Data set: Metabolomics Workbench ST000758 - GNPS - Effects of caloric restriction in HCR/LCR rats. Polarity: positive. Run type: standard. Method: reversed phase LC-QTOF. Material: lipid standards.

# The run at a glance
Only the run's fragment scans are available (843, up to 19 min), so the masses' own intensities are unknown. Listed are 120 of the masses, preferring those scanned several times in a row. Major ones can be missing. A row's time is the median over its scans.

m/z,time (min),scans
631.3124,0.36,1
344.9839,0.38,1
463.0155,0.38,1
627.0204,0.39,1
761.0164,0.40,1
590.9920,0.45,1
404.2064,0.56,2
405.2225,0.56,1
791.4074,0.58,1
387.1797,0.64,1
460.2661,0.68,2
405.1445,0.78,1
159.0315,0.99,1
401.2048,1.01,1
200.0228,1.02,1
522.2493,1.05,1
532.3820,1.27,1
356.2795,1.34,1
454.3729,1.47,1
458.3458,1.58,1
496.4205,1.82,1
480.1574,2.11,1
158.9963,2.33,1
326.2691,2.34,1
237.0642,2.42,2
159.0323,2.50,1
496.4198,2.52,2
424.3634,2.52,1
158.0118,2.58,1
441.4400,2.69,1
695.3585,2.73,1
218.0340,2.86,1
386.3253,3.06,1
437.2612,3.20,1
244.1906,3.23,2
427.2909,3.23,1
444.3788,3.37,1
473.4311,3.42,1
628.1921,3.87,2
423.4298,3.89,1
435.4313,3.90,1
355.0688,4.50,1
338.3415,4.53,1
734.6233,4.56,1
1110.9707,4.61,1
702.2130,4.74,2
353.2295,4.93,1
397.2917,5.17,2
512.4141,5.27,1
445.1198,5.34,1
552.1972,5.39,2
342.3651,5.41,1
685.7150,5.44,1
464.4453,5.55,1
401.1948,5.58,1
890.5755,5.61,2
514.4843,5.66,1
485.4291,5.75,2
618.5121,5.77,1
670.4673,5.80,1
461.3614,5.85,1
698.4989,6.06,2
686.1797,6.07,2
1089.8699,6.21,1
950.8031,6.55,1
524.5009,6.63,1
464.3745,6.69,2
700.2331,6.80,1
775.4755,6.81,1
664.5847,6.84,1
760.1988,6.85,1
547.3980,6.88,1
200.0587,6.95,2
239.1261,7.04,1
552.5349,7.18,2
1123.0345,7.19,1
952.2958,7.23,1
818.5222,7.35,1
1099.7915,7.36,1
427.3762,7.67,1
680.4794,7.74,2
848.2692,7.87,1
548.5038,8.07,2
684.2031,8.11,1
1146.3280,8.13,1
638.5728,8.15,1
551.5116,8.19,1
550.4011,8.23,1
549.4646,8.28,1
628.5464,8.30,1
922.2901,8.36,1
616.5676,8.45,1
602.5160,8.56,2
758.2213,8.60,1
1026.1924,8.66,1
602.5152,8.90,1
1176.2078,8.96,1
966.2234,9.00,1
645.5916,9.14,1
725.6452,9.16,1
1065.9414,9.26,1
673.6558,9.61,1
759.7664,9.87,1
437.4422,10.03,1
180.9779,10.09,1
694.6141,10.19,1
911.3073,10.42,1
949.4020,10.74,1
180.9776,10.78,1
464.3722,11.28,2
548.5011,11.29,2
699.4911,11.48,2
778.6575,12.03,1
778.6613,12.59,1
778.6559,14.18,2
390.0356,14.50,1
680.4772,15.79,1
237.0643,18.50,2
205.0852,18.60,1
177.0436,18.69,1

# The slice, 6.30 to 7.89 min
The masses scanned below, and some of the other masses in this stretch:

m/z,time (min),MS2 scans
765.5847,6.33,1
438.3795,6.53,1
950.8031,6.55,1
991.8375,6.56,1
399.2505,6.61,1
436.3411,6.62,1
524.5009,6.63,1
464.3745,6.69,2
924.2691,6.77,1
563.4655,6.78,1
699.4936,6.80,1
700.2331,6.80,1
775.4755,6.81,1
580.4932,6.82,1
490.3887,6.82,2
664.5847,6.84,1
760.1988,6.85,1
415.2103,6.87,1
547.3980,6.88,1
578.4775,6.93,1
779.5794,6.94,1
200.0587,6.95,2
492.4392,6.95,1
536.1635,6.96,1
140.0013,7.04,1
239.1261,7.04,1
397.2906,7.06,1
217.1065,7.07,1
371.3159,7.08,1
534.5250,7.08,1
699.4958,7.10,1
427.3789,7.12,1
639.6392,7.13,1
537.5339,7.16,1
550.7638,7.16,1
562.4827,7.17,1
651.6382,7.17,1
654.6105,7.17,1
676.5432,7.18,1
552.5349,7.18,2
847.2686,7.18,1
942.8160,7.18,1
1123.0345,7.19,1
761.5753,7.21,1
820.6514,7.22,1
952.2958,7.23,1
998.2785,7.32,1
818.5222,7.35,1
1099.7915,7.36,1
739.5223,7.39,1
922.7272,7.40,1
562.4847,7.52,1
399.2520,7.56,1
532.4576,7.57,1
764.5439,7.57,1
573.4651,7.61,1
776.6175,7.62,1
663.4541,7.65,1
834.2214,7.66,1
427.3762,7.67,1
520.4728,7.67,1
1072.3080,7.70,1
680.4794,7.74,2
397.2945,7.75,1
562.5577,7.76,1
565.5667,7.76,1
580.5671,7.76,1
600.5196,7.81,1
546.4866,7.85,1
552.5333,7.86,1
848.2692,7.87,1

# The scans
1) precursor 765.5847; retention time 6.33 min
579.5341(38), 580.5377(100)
Likely the lipid SM 37:2;O2 (C42H83N2O6P, [M+Na]+). This ion alone may not settle the call.

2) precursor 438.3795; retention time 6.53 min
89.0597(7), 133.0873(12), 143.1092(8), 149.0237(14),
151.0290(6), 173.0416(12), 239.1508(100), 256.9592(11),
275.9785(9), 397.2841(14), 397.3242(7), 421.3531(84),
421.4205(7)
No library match. No formula scored well. Losses from the precursor: NH3 to 421.3531. Low-mass fragments fit 89.0597 C4H9O2+.

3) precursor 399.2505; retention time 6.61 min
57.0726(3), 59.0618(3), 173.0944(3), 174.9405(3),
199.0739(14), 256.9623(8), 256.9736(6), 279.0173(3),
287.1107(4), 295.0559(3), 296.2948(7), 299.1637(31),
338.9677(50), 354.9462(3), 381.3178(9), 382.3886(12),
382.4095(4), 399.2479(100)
Best ion formula, uncertain: C18H40O7P+. The call may need more than this one scan.

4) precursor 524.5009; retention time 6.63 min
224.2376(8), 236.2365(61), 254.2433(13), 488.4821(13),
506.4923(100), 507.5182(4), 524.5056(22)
Tentatively the lipid Cer 33:1;O2 (C33H65NO3, [M+H]+). A better scan would help confirm this.
Annotated peaks: 524.5056: C33H66NO3+ precursor; 506.4923: C33H64NO2+ (loss of H2O); 488.4821: C33H62NO+ (loss of 2 H2O); 236.2365: C16H30N+; 224.2376: C15H30N+

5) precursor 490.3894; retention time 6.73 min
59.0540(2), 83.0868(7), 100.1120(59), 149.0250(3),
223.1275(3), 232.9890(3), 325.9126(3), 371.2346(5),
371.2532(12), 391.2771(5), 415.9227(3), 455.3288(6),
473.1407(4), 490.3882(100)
C30H52NO4+; most likely C30H51NO4 as [M+H]+. No structure assigned. A better scan would help confirm this.
Annotated peaks: 490.3882: C30H52NO4+ precursor; 100.1120: C6H14N+

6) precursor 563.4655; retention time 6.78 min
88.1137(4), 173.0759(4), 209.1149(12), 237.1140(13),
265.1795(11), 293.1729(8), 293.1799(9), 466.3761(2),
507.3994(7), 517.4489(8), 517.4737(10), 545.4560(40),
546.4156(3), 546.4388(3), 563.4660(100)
Best ion formula, uncertain: C35H63O5+. A better scan would help confirm this.

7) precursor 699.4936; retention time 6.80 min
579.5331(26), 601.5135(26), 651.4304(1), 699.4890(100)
C37H73NaO8P+; most likely C37H73O8P as [M+Na]+. No structure assigned. Class: Glycerophospholipids.
Annotated peaks: 699.4890: C37H73NaO8P+ precursor; 601.5135: C37H70NaO4+ (loss of H3PO4); 579.5331: C35H72NaO4+

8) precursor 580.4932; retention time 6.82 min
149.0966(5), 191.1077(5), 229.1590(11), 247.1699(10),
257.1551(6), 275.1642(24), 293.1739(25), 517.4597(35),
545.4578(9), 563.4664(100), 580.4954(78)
C35H66NO5+; most likely C35H62O5 as [M+NH4]+. No structure assigned.
Annotated peaks: 580.4954: C35H66NO5+ precursor; 563.4664: C35H63O5+ (loss of NH3); 545.4578: C35H61O4+ (loss of H2O + NH3); 517.4597: C34H61O3+ (loss of CH5NO2); 293.1739: C17H25O4+; 275.1642: C17H23O3+; 257.1551: C17H21O2+; 247.1699: C16H23O2+; 229.1590: C16H21O+; 191.1077: C12H15O2+; 149.0966: C10H13O+

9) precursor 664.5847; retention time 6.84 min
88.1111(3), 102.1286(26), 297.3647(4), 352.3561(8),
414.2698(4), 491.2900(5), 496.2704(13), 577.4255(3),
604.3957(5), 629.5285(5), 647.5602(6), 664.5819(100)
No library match. No formula scored well. Losses from the precursor: NH3 to 647.5602. Low-mass fragments fit 102.1286 C6H16N+, 88.1111 C5H14N+.

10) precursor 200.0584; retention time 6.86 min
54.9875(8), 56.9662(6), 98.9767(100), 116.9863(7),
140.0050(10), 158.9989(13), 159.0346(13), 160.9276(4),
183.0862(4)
Reads as calcium adduct ion (CaC7H14NO3+).

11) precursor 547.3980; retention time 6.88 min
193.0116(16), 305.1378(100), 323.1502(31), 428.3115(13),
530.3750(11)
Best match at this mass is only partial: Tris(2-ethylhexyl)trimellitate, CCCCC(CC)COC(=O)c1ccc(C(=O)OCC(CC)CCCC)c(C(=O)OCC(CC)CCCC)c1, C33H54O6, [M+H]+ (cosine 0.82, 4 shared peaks). No formula scored well.

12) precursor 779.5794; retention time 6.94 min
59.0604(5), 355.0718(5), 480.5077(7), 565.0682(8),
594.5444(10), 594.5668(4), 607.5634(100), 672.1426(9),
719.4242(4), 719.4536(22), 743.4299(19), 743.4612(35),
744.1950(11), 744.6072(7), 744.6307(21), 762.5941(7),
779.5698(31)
C42H84O10P+; most likely C42H83O10P as [M+H]+. No structure assigned.

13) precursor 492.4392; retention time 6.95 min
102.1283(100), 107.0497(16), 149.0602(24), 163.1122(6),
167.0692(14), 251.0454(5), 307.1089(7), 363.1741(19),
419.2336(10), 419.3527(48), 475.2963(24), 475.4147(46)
Best ion formula, uncertain: C31H58NO3+.
Annotated peaks: 475.4147: C31H55O3+ (loss of NH3); 419.3527: C27H47O3+ (loss of C4H11N); 163.1122: C11H15O+; 149.0602: C9H9O2+; 107.0497: C7H7O+

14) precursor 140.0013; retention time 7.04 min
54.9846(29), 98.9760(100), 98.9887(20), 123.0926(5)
Likely inorganic or metal-containing ion.

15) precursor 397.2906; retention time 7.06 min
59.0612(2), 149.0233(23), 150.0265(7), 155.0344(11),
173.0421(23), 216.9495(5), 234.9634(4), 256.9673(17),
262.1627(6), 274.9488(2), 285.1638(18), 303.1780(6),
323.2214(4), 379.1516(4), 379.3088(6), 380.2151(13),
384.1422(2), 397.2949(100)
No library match. No formula scored well. Low-mass fragments fit 155.0344 C7H7O4+, 59.0612 C2H7N2+.

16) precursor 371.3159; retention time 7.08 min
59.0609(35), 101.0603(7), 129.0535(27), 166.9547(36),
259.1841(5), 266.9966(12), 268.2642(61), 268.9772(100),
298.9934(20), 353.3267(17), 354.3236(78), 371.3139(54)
Best ion formula, uncertain: C22H43O4+. A better scan would help confirm this.

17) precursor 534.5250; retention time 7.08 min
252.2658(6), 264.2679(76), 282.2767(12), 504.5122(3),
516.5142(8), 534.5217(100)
The ion is C35H68NO2+. Class: Sphingolipids.
Annotated peaks: 534.5217: C35H68NO2+ precursor; 516.5142: C35H66NO+ (loss of H2O); 504.5122: C34H66NO+ (loss of CH2O); 264.2679: C18H34N+

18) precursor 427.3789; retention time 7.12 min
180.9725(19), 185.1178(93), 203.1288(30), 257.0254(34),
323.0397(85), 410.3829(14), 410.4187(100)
Best ion formula, uncertain: C26H51O4+.

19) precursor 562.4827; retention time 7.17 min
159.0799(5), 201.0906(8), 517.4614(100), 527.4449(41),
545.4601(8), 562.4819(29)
Best ion formula, uncertain: C35H64NO4+.
Annotated peaks: 562.4819: C35H64NO4+ precursor; 545.4601: C35H61O4+ (loss of NH3); 527.4449: C35H59O3+ (loss of H2O + NH3); 517.4614: C34H61O3+ (loss of CH3NO); 201.0906: C13H13O2+; 159.0799: C11H11O+
Ranked candidates for C35H60O4 [M+NH4]+: CC(C)CCCC1(C)C(CCC(C)C)CC2(CCC(C)C)C(=O)C1(C(=O)C(C)C)C(=O)C(CCC(C)C)=C2O, p=18%; other, p=82%

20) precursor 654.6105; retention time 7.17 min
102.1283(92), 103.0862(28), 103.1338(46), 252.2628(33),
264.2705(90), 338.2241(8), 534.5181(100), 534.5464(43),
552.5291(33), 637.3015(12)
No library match. No formula scored well. Low-mass fragments fit 103.0862 C4H11N2O+, 102.1283 C6H16N+.

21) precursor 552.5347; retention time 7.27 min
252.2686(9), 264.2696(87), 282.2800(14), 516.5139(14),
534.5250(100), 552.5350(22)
Cer 18:1;O2/17:0, C35H69NO3, [M+H]+; ceramide by its class-specific fragments.
Annotated peaks: 552.5350: C35H70NO3+ precursor; 534.5250: C35H68NO2+ (loss of H2O); 516.5139: C35H66NO+ (loss of 2 H2O); 282.2800: C18H36NO+; 264.2696: C18H34N+; 252.2686: C17H34N+

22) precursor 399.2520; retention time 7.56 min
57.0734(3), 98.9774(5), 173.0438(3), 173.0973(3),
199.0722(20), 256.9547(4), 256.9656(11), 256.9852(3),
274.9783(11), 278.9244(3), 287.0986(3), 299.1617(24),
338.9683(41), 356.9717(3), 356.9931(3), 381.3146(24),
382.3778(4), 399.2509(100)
The ion is C18H40O7P+.

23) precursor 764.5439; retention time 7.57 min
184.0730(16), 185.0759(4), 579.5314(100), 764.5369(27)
[M+H]+ of PS 34:0, C40H78NO10P (rule-based lipid annotation). Sum composition; the individual chains are not resolved.
Annotated peaks: 764.5369: C40H79NO10P+ precursor; 579.5314: C37H71O4+

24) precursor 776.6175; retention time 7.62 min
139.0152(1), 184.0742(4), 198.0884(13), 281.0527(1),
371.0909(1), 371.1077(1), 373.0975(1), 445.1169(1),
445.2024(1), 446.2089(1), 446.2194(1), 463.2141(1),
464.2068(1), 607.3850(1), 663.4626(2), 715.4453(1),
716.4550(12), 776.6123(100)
Tentatively the lipid PC 35:0 (C43H86NO8P, [M+H]+).
Annotated peaks: 776.6123: C43H87NO8P+ precursor; 198.0884: C6H17NO4P+; 184.0742: C5H15NO4P+; 139.0152: C3H8O4P+

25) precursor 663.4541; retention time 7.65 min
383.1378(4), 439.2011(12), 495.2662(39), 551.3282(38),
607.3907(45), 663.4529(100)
C42H63O4P, seen as [M+H]+. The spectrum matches Tris(2,4-di-tert-butylphenyl)phosphate, CC(C)(C)c1ccc(OP(=O)(Oc2ccc(C(C)(C)C)cc2C(C)(C)C)Oc2ccc(C(C)(C)C)cc2C(C)(C)C)c(C(C)(C)C)c1 (MSI level 2). Isomers are not excluded. Class: Organic acids and derivatives > Organic phosphoric acids and derivatives.
Annotated peaks: 663.4529: C42H64O4P+ precursor; 607.3907: C38H56O4P+ (loss of C4H8); 551.3282: C34H48O4P+; 495.2662: C30H40O4P+; 439.2011: C26H32O4P+

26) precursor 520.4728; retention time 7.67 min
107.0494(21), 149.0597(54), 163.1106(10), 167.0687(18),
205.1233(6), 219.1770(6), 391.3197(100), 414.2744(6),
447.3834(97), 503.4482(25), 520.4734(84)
The ion is C33H62NO3+. Class: Fatty Acyls.
Annotated peaks: 520.4734: C33H62NO3+ precursor; 503.4482: C33H59O3+ (loss of NH3); 447.3834: C29H51O3+ (loss of C4H11N); 391.3197: C25H43O3+; 205.1233: C13H17O2+; 149.0597: C9H9O2+; 107.0494: C7H7O+

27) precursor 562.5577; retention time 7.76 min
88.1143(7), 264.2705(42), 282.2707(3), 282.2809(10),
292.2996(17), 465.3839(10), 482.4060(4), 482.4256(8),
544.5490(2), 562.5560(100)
Precursor ion composition C37H72NO2+; no structure assigned.
Annotated peaks: 562.5560: C37H72NO2+ precursor; 292.2996: C20H38N+; 282.2809: C18H36NO+

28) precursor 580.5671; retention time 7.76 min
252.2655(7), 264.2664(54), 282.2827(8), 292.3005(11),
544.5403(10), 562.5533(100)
Tentatively the lipid Cer 37:1;O2 (C37H73NO3, [M+H]+). A better scan would help confirm this.
Annotated peaks: 562.5533: C37H72NO2+ (loss of H2O); 292.3005: C20H38N+

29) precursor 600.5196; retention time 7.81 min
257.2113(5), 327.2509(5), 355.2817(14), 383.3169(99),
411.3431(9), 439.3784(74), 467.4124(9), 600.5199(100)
Level 3: TG 32:0 | C35H66O6 | [M+NH4]+. Only the total of carbons and double bonds is known.
Annotated peaks: 600.5199: C35H70NO6+ precursor; 439.3784: C27H51O4+; 383.3169: C23H43O4+; 257.2113: C15H29O3+

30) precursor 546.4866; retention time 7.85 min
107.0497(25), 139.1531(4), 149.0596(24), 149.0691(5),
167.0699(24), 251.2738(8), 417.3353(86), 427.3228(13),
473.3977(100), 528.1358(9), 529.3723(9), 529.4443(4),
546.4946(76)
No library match. Formula candidates: C35H64NO3+, score 0.77. If right, neutral C35H63NO3, [M+H]+. Assuming C35H64NO3+: assigned product ions: 473.3977 C31H53O3+, 417.3353 C27H45O3+, 251.2738 C18H35+, 167.0699 C9H11O3+, 149.0596 C9H9O2+, 107.0497 C7H7O+.

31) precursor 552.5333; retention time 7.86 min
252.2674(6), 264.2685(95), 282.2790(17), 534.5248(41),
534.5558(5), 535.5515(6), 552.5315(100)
Fragments are those of a ceramide. Mass fits Cer 18:1;O2/17:0, C35H69NO3, as [M+H]+.
Annotated peaks: 552.5315: C35H70NO3+ precursor; 534.5248: C35H68NO2+ (loss of H2O); 282.2790: C18H36NO+; 264.2685: C18H34N+; 252.2674: C17H34N+

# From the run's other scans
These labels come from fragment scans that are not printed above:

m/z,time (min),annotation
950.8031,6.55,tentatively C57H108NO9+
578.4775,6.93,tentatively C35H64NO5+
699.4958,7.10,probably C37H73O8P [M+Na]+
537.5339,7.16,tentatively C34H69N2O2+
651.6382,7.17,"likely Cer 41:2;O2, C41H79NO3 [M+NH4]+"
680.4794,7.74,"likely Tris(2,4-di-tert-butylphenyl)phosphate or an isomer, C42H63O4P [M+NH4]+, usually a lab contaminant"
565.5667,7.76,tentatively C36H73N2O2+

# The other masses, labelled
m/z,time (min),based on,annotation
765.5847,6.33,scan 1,"likely SM 37:2;O2, C42H83N2O6P [M+Na]+"
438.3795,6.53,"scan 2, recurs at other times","unlabelled (perhaps background, or a peak's tail)"
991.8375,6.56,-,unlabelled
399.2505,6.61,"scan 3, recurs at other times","tentatively C18H40O7P+ (perhaps background, or a peak's tail)"
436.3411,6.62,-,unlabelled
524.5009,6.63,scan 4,"tentatively Cer 33:1;O2, C33H65NO3 [M+H]+"
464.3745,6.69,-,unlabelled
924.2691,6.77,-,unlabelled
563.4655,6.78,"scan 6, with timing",probably [M+H]+ of the molecule that gives 580.4932 (C35H62O5)
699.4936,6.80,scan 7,probably C37H73O8P [M+Na]+
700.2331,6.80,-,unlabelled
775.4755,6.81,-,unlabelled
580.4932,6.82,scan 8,probably C35H62O5 [M+NH4]+
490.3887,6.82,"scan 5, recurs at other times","probably C30H51NO4 [M+H]+ (perhaps background, or a peak's tail)"
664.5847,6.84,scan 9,unlabelled
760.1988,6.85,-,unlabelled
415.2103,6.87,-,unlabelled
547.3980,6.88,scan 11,unlabelled
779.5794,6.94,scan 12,probably C42H83O10P [M+H]+
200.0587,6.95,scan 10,probably a calcium adduct ion
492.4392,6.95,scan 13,tentatively C31H58NO3+
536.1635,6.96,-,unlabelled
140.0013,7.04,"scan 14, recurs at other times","probably an inorganic or metal-containing ion (perhaps background, or a peak's tail)"
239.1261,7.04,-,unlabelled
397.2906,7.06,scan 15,unlabelled
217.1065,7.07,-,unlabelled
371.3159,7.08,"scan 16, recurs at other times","tentatively C22H43O4+ (perhaps background, or a peak's tail)"
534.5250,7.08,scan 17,C35H68NO2+
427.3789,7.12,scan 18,tentatively C26H51O4+
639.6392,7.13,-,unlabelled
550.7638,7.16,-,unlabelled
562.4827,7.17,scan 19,tentatively C35H64NO4+
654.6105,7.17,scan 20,unlabelled
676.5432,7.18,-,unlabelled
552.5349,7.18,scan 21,"Cer 18:1;O2/17:0, C35H69NO3 [M+H]+"
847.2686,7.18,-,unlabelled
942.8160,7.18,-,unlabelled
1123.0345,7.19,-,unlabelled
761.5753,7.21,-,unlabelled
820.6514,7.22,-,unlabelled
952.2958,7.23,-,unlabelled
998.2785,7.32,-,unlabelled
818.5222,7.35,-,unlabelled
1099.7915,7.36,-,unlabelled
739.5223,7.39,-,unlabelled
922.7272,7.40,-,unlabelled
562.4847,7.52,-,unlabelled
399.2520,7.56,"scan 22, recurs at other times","probably C18H40O7P+ (perhaps background, or a peak's tail)"
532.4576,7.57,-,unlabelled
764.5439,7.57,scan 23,"PS 34:0, C40H78NO10P [M+H]+"
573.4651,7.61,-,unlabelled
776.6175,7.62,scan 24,"tentatively PC 35:0, C43H86NO8P [M+H]+"
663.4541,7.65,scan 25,"putatively Tris(2,4-di-tert-butylphenyl)phosphate, C42H63O4P [M+H]+, usually a lab contaminant"
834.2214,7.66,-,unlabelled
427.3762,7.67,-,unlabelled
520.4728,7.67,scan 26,C33H62NO3+
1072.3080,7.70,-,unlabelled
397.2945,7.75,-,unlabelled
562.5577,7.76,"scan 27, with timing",probably [M+H-H2O]+ of the molecule that gives 580.5671 (tentatively Cer 37:1;O2)
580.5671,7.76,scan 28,"tentatively Cer 37:1;O2, C37H73NO3 [M+H]+"
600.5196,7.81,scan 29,"TG 32:0, C35H66O6 [M+NH4]+"
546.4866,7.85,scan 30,unlabelled
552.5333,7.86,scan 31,"Cer 18:1;O2/17:0, C35H69NO3 [M+H]+"
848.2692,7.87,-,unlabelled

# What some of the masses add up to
- At 6.82 min, 2 masses probably come from one molecule, C35H62O5: 580.4932 [M+NH4]+ and 563.4655 [M+H]+.
- At 7.76 min, 2 masses probably come from one molecule, tentatively Cer 37:1;O2 (C37H73NO3): 580.5671 [M+H]+ and 562.5577 [M+H-H2O]+.